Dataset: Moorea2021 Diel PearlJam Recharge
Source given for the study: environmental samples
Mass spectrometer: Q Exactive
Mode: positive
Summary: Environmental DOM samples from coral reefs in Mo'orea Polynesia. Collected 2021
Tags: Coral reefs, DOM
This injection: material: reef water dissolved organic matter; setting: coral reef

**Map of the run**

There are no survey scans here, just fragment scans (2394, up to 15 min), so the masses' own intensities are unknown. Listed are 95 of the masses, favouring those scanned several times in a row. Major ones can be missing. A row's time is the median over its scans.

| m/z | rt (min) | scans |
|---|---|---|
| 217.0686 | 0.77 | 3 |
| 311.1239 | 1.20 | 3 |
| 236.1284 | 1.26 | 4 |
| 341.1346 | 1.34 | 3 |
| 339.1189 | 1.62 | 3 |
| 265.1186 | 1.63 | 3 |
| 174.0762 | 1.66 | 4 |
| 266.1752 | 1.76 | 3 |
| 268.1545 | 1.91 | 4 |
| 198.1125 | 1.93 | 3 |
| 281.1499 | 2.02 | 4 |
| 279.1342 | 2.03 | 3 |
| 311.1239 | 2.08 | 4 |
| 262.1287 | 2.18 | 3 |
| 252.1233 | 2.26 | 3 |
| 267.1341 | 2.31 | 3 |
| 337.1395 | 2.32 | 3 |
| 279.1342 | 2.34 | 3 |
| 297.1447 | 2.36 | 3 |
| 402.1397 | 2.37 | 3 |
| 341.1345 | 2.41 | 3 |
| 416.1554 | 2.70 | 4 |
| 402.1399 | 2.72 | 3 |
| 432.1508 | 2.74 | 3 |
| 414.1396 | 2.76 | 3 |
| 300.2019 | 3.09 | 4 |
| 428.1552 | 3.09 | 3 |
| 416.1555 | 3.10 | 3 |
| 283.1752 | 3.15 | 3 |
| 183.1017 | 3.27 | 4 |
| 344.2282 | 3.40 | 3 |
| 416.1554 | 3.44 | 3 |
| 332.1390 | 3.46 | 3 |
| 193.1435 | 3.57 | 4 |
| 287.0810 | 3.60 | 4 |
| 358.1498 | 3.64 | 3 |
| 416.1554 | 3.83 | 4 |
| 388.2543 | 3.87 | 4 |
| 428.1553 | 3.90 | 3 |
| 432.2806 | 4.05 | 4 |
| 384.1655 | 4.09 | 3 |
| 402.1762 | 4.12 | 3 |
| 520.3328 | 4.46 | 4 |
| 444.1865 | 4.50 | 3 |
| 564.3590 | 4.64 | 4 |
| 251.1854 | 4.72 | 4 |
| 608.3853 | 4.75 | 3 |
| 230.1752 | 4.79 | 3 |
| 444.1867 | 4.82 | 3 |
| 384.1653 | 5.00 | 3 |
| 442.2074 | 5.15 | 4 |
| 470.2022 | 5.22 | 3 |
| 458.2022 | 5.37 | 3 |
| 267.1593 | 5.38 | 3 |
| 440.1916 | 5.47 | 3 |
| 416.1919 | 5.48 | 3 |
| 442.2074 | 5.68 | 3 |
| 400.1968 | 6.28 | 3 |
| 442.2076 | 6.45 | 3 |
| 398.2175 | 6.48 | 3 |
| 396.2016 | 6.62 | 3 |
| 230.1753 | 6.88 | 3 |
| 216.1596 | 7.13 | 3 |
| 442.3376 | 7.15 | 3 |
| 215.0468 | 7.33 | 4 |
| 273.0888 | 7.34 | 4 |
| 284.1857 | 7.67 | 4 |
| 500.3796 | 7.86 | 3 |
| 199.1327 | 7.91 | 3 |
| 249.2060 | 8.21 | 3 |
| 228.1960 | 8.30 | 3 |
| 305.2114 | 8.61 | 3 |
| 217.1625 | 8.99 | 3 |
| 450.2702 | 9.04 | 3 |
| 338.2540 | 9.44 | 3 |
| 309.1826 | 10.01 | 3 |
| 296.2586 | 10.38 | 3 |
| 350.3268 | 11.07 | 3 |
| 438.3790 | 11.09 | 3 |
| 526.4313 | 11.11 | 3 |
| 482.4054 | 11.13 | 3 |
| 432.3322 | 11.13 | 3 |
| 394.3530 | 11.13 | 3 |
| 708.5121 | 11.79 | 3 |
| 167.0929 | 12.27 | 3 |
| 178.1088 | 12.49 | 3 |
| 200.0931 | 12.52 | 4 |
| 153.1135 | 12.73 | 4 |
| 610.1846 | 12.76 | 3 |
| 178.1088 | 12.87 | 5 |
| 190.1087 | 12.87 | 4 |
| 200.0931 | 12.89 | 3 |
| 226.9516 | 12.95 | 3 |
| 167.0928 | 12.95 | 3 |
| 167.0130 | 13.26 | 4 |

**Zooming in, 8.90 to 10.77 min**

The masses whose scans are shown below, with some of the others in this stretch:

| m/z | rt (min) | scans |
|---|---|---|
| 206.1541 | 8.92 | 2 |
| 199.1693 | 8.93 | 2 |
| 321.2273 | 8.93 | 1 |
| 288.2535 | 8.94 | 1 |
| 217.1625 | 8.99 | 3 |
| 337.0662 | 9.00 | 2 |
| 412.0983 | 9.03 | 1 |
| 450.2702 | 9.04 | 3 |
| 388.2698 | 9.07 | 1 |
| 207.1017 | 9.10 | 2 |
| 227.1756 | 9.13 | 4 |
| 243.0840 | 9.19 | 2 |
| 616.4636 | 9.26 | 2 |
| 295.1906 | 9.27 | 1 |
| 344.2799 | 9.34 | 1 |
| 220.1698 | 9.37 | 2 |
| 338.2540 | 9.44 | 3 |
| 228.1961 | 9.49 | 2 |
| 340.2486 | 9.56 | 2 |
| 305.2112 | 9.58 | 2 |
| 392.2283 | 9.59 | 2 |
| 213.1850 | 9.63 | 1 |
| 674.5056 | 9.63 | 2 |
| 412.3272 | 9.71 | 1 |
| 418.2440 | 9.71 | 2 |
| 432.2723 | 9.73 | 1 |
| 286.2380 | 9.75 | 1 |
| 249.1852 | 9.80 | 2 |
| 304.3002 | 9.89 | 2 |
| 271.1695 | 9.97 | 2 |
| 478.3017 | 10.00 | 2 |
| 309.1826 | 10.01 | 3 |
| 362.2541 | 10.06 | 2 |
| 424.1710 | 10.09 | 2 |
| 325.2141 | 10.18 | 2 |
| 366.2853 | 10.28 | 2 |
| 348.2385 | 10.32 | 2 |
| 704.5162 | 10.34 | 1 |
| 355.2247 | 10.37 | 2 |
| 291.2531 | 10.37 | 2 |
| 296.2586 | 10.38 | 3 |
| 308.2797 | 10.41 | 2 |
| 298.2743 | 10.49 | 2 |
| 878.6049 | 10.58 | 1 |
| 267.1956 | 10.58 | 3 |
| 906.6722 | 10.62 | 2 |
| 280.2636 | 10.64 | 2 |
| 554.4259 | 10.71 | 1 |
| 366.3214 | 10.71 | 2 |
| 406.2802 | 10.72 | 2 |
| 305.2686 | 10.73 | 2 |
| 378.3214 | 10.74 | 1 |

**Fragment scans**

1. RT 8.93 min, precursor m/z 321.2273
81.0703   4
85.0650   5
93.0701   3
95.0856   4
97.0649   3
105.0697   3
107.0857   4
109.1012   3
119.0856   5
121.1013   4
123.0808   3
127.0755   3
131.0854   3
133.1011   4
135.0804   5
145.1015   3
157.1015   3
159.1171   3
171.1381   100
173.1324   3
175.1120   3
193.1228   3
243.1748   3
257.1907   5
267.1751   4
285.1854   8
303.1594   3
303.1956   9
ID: Likely formula C16H32O6 ([M+H]+, ion C16H33O6+). Class: Fatty Acyls.
Assigned peaks:
  85.0650 C5H9O+
  107.0857 C8H11+
  119.0856 C9H11+
  133.1011 C10H13+
  135.0804 C9H11O+
  171.1381 C10H19O2+
Possible structures for C16H32O6 [M+H]+ (probability):
  2-[2-[2-(2-hydroxyethoxy)ethoxy]ethoxy]ethyl octanoate, CCCCCCCC(=O)OCCOCCOCCOCCO (11%)
  something else (89%)

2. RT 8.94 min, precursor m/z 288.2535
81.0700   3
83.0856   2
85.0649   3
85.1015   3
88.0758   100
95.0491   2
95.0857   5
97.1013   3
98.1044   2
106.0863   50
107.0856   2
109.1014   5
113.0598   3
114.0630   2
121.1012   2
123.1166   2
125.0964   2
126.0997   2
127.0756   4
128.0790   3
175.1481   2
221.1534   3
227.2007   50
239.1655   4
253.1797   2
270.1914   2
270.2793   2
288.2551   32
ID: Likely formula C16H33NO3 ([M+H]+, ion C16H34NO3+).
Assigned peaks:
  88.0758 C4H10NO+
  95.0857 C7H11+
  106.0863 C4H12NO2+
  109.1014 C8H13+
  127.0756 C7H11O2+
  227.2007 C14H27O2+ loss of C2H7NO
  288.2551 C16H34NO3+ precursor
Possible structures for C16H33NO3 [M+H]+ (probability):
  Lauryl diethanolamide, CCCCCCCCCCCC(=O)N(CCO)CCO (31%)
  something else (69%)

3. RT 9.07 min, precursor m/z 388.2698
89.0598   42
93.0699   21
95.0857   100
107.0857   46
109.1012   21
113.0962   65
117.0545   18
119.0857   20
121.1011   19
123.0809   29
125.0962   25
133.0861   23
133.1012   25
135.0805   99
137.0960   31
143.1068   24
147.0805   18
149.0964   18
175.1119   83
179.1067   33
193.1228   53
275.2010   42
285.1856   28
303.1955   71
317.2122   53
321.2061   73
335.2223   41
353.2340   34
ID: Likely formula C20H34O6 ([M+NH4]+, ion C20H38NO6+).
Assigned peaks:
  89.0598 C4H9O2+
  93.0699 C7H9+
  95.0857 C7H11+
  107.0857 C8H11+
  109.1012 C8H13+
  113.0962 C7H13O+
  117.0545 C5H9O3+
  119.0857 C9H11+
  121.1011 C9H13+
  123.0809 C8H11O+
  125.0962 C8H13O+
  133.0861 C6H13O3+
  133.1012 C10H13+
  135.0805 C9H11O+
  137.0960 C9H13O+
  143.1068 C8H15O2+
  147.0805 C10H11O+
  149.0964 C10H13O+
  175.1119 C12H15O+
  179.1067 C11H15O2+
  193.1228 C12H17O2+
  275.2010 C18H27O2+
  285.1856 C19H25O2+
  303.1955 C19H27O3+
  317.2122 C20H29O3+
  321.2061 C19H29O4+
  335.2223 C20H31O4+ loss of 2 H2O + NH3

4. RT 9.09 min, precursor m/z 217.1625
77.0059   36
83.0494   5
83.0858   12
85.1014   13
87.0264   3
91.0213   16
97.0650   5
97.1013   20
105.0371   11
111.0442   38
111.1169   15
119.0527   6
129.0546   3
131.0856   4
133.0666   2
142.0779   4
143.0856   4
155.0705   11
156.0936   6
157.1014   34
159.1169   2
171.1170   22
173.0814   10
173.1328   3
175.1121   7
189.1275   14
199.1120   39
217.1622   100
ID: Ion formula probably C12H25OS+.

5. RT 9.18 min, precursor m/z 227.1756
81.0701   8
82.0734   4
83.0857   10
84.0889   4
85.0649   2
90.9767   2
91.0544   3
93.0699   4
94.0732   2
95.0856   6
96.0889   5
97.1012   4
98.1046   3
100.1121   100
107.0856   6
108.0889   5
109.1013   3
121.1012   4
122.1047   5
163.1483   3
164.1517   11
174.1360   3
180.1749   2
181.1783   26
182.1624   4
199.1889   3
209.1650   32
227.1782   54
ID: Formula candidates: C12H23N2O2+, score 0.87. If C12H23N2O2+: fragments: 209.1650 C12H21N2O+, 121.1012 C9H13+, 107.0856 C8H11+, 100.1121 C6H14N+, 97.1012 C7H13+, 95.0856 C7H11+, 83.0857 C6H11+, 81.0701 C6H9+. Mass differences fit H2O to 209.1650.

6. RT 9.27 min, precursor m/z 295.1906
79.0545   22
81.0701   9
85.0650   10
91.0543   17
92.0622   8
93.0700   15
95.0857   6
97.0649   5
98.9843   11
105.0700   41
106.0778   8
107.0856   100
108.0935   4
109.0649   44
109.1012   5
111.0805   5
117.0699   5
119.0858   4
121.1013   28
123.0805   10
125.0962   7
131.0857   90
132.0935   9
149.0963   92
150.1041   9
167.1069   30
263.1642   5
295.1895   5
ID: Composition C17H27O4+; not identified further.
Assigned peaks:
  79.0545 C6H7+
  81.0701 C6H9+
  85.0650 C5H9O+
  91.0543 C7H7+
  93.0700 C7H9+
  95.0857 C7H11+
  97.0649 C6H9O+
  105.0700 C8H9+
  107.0856 C8H11+
  109.0649 C7H9O+
  109.1012 C8H13+
  111.0805 C7H11O+
  117.0699 C9H9+
  119.0858 C9H11+
  121.1013 C9H13+
  123.0805 C8H11O+
  125.0962 C8H13O+
  131.0857 C10H11+
  149.0963 C10H13O+
  167.1069 C10H15O2+
  263.1642 C16H23O3+ loss of CH4O
  295.1895 C17H27O4+ precursor

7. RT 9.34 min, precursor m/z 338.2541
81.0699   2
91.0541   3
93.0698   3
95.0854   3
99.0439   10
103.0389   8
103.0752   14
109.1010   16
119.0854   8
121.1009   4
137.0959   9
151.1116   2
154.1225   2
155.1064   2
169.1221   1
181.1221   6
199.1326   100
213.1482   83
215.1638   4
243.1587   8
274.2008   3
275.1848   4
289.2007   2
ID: Likely formula C16H32O6 ([M+NH4]+, ion C16H36NO6+). Much of the strong signal is not assigned to this ion.

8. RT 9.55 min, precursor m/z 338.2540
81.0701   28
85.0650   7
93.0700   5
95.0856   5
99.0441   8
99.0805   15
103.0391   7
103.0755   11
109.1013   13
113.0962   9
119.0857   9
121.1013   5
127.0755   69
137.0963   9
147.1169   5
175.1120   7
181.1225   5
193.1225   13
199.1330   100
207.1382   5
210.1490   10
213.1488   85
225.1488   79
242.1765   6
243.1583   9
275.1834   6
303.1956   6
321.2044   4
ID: Likely formula C16H32O6 ([M+NH4]+, ion C16H36NO6+). A better scan would help confirm this.
Assigned peaks:
  81.0701 C6H9+
  85.0650 C5H9O+
  93.0700 C7H9+
  95.0856 C7H11+
  99.0441 C5H7O2+
  99.0805 C6H11O+
  103.0391 C4H7O3+
  103.0755 C5H11O2+
  109.1013 C8H13+
  113.0962 C7H13O+
  119.0857 C9H11+
  121.1013 C9H13+
  127.0755 C7H11O2+
  137.0963 C9H13O+
  147.1169 C11H15+
  175.1120 C12H15O+
  181.1225 C11H17O2+
  207.1382 C13H19O2+
  225.1488 C13H21O3+

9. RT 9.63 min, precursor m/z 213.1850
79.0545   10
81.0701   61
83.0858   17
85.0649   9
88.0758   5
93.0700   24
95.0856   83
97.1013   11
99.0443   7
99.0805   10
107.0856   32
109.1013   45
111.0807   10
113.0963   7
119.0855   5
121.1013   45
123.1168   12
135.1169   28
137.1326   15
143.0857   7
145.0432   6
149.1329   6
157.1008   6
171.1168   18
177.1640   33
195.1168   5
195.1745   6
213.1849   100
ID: Likely formula C13H24O2 ([M+H]+, ion C13H25O2+).
Assigned peaks:
  79.0545 C6H7+
  81.0701 C6H9+
  83.0858 C6H11+
  85.0649 C5H9O+
  93.0700 C7H9+
  95.0856 C7H11+
  97.1013 C7H13+
  99.0443 C5H7O2+
  99.0805 C6H11O+
  107.0856 C8H11+
  109.1013 C8H13+
  111.0807 C7H11O+
  113.0963 C7H13O+
  123.1168 C9H15+ loss of C4H10O2
  135.1169 C10H15+
  137.1326 C10H17+ loss of C3H8O2
  149.1329 C11H17+
  177.1640 C13H21+ loss of 2 H2O
  195.1745 C13H23O+ loss of H2O
  213.1849 C13H25O2+ precursor

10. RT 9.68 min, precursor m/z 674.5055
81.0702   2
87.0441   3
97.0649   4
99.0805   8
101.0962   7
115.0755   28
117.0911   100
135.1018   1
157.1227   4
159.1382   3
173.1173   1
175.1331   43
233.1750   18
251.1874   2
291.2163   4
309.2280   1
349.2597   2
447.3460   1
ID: [M+NH4]+ of C33H68O12, probably PPG (11), CC(O)COC(C)COC(C)COC(C)COC(C)COC(C)COC(C)COC(C)COC(C)COC(C)COC(C)CO. Class: Organooxygen compounds.
Assigned peaks:
  97.0649 C6H9O+
  99.0805 C6H11O+
  101.0962 C6H13O+
  115.0755 C6H11O2+
  117.0911 C6H13O2+
  157.1227 C9H17O2+
  175.1331 C9H19O3+
  233.1750 C12H25O4+
Possible structures for C33H68O12 [M+NH4]+ (probability):
  PPG (11), CC(O)COC(C)COC(C)COC(C)COC(C)COC(C)COC(C)COC(C)COC(C)COC(C)COC(C)CO (71%)
  something else (29%)

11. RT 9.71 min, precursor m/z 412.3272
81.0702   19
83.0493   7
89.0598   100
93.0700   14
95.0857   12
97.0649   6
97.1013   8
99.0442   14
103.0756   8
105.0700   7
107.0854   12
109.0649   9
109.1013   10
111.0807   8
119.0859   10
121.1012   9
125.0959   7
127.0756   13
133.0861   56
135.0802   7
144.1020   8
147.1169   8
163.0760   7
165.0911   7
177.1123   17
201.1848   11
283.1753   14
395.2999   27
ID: Likely formula C20H42O7 ([M+NH4]+, ion C20H46NO7+).
Assigned peaks:
  81.0702 C6H9+
  83.0493 C5H7O+
  89.0598 C4H9O2+
  93.0700 C7H9+
  95.0857 C7H11+
  97.0649 C6H9O+
  97.1013 C7H13+
  99.0442 C5H7O2+
  103.0756 C5H11O2+
  105.0700 C8H9+
  107.0854 C8H11+
  109.0649 C7H9O+
  109.1013 C8H13+
  111.0807 C7H11O+
  119.0859 C9H11+
  121.1012 C9H13+
  125.0959 C8H13O+
  127.0756 C7H11O2+
  133.0861 C6H13O3+
  135.0802 C9H11O+
  147.1169 C11H15+
  163.0760 C10H11O2+
  165.0911 C10H13O2+
  177.1123 C8H17O4+
  201.1848 C12H25O2+
  283.1753 C12H27O7+
  395.2999 C20H43O7+ loss of NH3
Possible structures for C20H42O7 [M+NH4]+ (probability):
  CCCCCCCCOCCOCCOCCOCCOCCOCCO (38%)
  CCCCC(CC)COCCOCCOCCOCCOCCOCCO (4%)
  something else (58%)

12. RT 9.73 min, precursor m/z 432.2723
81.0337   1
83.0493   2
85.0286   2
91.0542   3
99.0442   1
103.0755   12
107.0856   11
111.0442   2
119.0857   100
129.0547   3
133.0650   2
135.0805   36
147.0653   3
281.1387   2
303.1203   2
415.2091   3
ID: Composition C23H39NNaO5+; not identified further. This ion alone may not settle the call.
Assigned peaks:
  103.0755 C5H11O2+
  107.0856 C8H11+
  119.0857 C9H11+
  135.0805 C9H11O+

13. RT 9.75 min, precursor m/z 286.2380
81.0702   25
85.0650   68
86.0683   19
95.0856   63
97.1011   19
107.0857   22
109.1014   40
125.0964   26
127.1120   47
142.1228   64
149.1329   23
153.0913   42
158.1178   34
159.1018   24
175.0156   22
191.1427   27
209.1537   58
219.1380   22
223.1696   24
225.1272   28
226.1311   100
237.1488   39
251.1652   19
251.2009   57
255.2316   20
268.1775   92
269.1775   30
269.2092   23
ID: Ion formula probably C16H32NO3+.
Assigned peaks:
  81.0702 C6H9+
  85.0650 C5H9O+
  95.0856 C7H11+
  97.1011 C7H13+
  107.0857 C8H11+
  109.1014 C8H13+
  125.0964 C8H13O+
  127.1120 C8H15O+
  149.1329 C11H17+
  153.0913 C9H13O2+
  158.1178 C8H16NO2+
  159.1018 C8H15O3+
  191.1427 C13H19O+
  209.1537 C13H21O2+
  223.1696 C14H23O2+
  251.2009 C16H27O2+ loss of H2O + NH3

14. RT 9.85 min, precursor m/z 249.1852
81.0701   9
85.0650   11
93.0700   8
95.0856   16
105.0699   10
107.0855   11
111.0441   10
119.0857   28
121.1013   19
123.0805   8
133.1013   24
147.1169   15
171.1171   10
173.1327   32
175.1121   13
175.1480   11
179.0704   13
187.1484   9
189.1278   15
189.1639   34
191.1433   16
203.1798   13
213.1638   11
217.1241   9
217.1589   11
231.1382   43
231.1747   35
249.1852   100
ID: Composition C16H25O2+; not identified further.
Assigned peaks:
  81.0701 C6H9+
  85.0650 C5H9O+
  93.0700 C7H9+
  95.0856 C7H11+
  105.0699 C8H9+
  107.0855 C8H11+
  111.0441 C6H7O2+
  119.0857 C9H11+
  121.1013 C9H13+
  123.0805 C8H11O+
  133.1013 C10H13+
  147.1169 C11H15+
  171.1171 C13H15+
  173.1327 C13H17+ loss of C3H8O2
  175.1121 C12H15O+ loss of C4H10O
  175.1480 C13H19+ loss of C3H6O2
  187.1484 C14H19+ loss of C2H6O2
  189.1278 C13H17O+ loss of C3H8O
  189.1639 C14H21+ loss of C2H4O2
  191.1433 C13H19O+ loss of C3H6O
  203.1798 C15H23+ loss of CH2O2
  213.1638 C16H21+ loss of 2 H2O
  217.1589 C15H21O+ loss of CH4O
  231.1747 C16H23O+ loss of H2O
  249.1852 C16H25O2+ precursor

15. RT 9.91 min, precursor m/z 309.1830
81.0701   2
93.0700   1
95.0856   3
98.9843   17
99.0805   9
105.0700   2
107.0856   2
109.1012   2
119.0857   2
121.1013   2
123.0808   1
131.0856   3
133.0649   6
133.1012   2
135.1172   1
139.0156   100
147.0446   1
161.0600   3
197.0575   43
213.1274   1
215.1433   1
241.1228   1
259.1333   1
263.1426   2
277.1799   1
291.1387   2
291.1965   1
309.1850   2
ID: Ion formula probably C14H30O5P+.
Assigned peaks:
  98.9843 H4O4P+
  99.0805 C6H11O+
  133.0649 C9H9O+
  139.0156 C3H8O4P+
  197.0575 C6H14O5P+
  309.1850 C14H30O5P+ precursor

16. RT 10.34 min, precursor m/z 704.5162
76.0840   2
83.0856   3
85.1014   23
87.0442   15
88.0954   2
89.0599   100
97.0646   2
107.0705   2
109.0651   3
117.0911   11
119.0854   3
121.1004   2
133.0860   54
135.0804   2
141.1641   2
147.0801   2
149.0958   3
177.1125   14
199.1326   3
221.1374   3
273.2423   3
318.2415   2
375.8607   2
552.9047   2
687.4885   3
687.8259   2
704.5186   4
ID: Tentatively CCCCCCCCCCOCCOCCOCCOCCOCCOCCOCCOCCOCCOCCOCCOCCO or a related isomer (C34H70O13, [M+NH4]+). Class: Organooxygen compounds.
Assigned peaks:
  85.1014 C6H13+
  87.0442 C4H7O2+
  89.0599 C4H9O2+
  117.0911 C6H13O2+
  133.0860 C6H13O3+
  177.1125 C8H17O4+
  704.5186 C34H74NO13+ precursor

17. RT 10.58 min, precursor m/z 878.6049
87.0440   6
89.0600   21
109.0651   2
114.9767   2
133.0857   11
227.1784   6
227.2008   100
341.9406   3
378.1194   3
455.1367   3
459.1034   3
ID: Likely CCCCCCCCCCCC(=O)OCCOCCOCCOCCOCCOCCOCCOCCOCCOCCOCCOCCOCCOCCOCCO or a close isomer (C42H84O17, [M+NH4]+). Class: Fatty Acyls.
Assigned peaks:
  87.0440 C4H7O2+
  89.0600 C4H9O2+
  133.0857 C6H13O3+
  227.2008 C14H27O2+

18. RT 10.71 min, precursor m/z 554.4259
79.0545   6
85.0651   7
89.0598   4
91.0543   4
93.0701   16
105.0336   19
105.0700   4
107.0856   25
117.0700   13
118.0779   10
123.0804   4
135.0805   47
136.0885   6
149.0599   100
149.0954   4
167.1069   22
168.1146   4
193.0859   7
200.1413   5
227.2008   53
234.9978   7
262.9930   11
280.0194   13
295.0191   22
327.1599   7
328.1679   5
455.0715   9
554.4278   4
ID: Formula candidates: C28H60NO9+, score 0.27. Low-mass fragments fit 167.1069 C10H15O2+, 135.0805 C9H11O+, 117.0700 C9H9+, 107.0856 C8H11+, 93.0701 C7H9+, 85.0651 C5H9O+, 79.0545 C6H7+.

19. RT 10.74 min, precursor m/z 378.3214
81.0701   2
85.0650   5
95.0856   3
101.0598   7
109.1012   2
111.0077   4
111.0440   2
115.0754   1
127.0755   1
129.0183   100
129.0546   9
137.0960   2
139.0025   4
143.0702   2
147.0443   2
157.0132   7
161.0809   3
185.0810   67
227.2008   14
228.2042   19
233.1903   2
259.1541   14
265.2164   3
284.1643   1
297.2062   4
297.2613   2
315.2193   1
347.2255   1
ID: Ion formula probably C20H44NO5+. This spectrum alone may not be enough to confirm it.

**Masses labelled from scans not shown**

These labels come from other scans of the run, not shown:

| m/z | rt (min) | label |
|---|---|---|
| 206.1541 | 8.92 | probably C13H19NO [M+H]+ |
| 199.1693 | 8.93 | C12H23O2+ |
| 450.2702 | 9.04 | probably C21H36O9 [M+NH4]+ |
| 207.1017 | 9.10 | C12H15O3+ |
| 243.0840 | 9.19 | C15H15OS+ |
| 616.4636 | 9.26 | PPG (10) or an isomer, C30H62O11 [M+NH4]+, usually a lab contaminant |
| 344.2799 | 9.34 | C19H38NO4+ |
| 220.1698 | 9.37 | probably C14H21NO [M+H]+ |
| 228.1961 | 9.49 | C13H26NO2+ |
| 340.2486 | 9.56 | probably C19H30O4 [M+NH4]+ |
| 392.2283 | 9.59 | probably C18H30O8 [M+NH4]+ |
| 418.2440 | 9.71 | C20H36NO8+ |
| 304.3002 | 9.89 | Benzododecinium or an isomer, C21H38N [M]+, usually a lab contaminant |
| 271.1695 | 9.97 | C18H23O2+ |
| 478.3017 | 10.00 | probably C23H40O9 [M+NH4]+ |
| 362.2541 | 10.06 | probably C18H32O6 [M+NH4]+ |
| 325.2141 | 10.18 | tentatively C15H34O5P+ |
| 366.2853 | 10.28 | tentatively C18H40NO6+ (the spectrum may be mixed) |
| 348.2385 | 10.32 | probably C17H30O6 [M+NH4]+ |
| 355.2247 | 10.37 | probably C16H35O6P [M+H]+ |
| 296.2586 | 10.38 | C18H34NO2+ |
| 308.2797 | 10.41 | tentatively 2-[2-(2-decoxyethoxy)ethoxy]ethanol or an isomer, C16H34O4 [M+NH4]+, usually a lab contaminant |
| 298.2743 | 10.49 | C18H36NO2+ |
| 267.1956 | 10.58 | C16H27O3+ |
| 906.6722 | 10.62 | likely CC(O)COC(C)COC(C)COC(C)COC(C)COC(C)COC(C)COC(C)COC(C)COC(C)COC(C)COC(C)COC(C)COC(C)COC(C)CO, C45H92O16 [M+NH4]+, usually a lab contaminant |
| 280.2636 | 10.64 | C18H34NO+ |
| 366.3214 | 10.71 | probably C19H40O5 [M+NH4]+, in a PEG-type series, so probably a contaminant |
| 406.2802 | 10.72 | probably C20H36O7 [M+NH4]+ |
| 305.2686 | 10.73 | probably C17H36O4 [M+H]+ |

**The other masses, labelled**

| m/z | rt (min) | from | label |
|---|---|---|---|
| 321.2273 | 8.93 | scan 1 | probably C16H32O6 [M+H]+ |
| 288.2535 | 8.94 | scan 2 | probably C16H33NO3 [M+H]+ |
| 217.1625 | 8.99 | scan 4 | tentatively C12H25OS+ |
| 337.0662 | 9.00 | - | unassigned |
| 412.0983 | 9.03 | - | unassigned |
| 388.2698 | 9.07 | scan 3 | probably C20H34O6 [M+NH4]+ |
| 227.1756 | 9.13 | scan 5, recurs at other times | unassigned (perhaps background, or a peak's tail) |
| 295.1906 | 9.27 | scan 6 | C17H27O4+ |
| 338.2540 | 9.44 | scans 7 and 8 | probably C16H32O6 [M+NH4]+ (the spectrum may be mixed) |
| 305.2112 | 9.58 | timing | probably [M+H-H2O]+ of the molecule that gives 340.2486 (C19H30O4) |
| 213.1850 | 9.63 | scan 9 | probably C13H24O2 [M+H]+ |
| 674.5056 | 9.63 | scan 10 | likely PPG (11), C33H68O12 [M+NH4]+, usually a lab contaminant |
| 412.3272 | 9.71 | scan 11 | probably C20H42O7 [M+NH4]+ |
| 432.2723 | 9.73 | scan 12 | probably C23H39NNaO5+ |
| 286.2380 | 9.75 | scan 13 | tentatively C16H32NO3+ |
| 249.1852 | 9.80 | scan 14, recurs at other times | C16H25O2+ (perhaps background, or a peak's tail) |
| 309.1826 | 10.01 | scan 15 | tentatively C14H30O5P+ |
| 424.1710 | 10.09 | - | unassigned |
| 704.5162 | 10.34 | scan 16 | tentatively CCCCCCCCCCOCCOCCOCCOCCOCCOCCOCCOCCOCCOCCOCCOCCO or an isomer, C34H70O13 [M+NH4]+, usually a lab contaminant |
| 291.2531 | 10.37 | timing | probably [M+H]+ of the molecule that gives 308.2797 (tentatively 2-[2-(2-decoxyethoxy)ethoxy]ethanol or an isomer), usually a lab contaminant |
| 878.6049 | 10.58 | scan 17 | likely CCCCCCCCCCCC(=O)OCCOCCOCCOCCOCCOCCOCCOCCOCCOCCOCCOCCOCCOCCOCCO or an isomer, C42H84O17 [M+NH4]+, usually a lab contaminant |
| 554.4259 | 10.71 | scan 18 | unassigned |
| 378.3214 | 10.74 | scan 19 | tentatively C20H44NO5+ |

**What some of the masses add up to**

- At 9.56 min, 2 masses probably come from one molecule, C19H30O4: 340.2486 [M+NH4]+ and 305.2112 [M+H-H2O]+.
- At 10.41 min, 2 masses probably come from one molecule, tentatively 2-[2-(2-decoxyethoxy)ethoxy]ethanol or an isomer (C16H34O4), usually a lab contaminant: 308.2797 [M+NH4]+ and 291.2531 [M+H]+.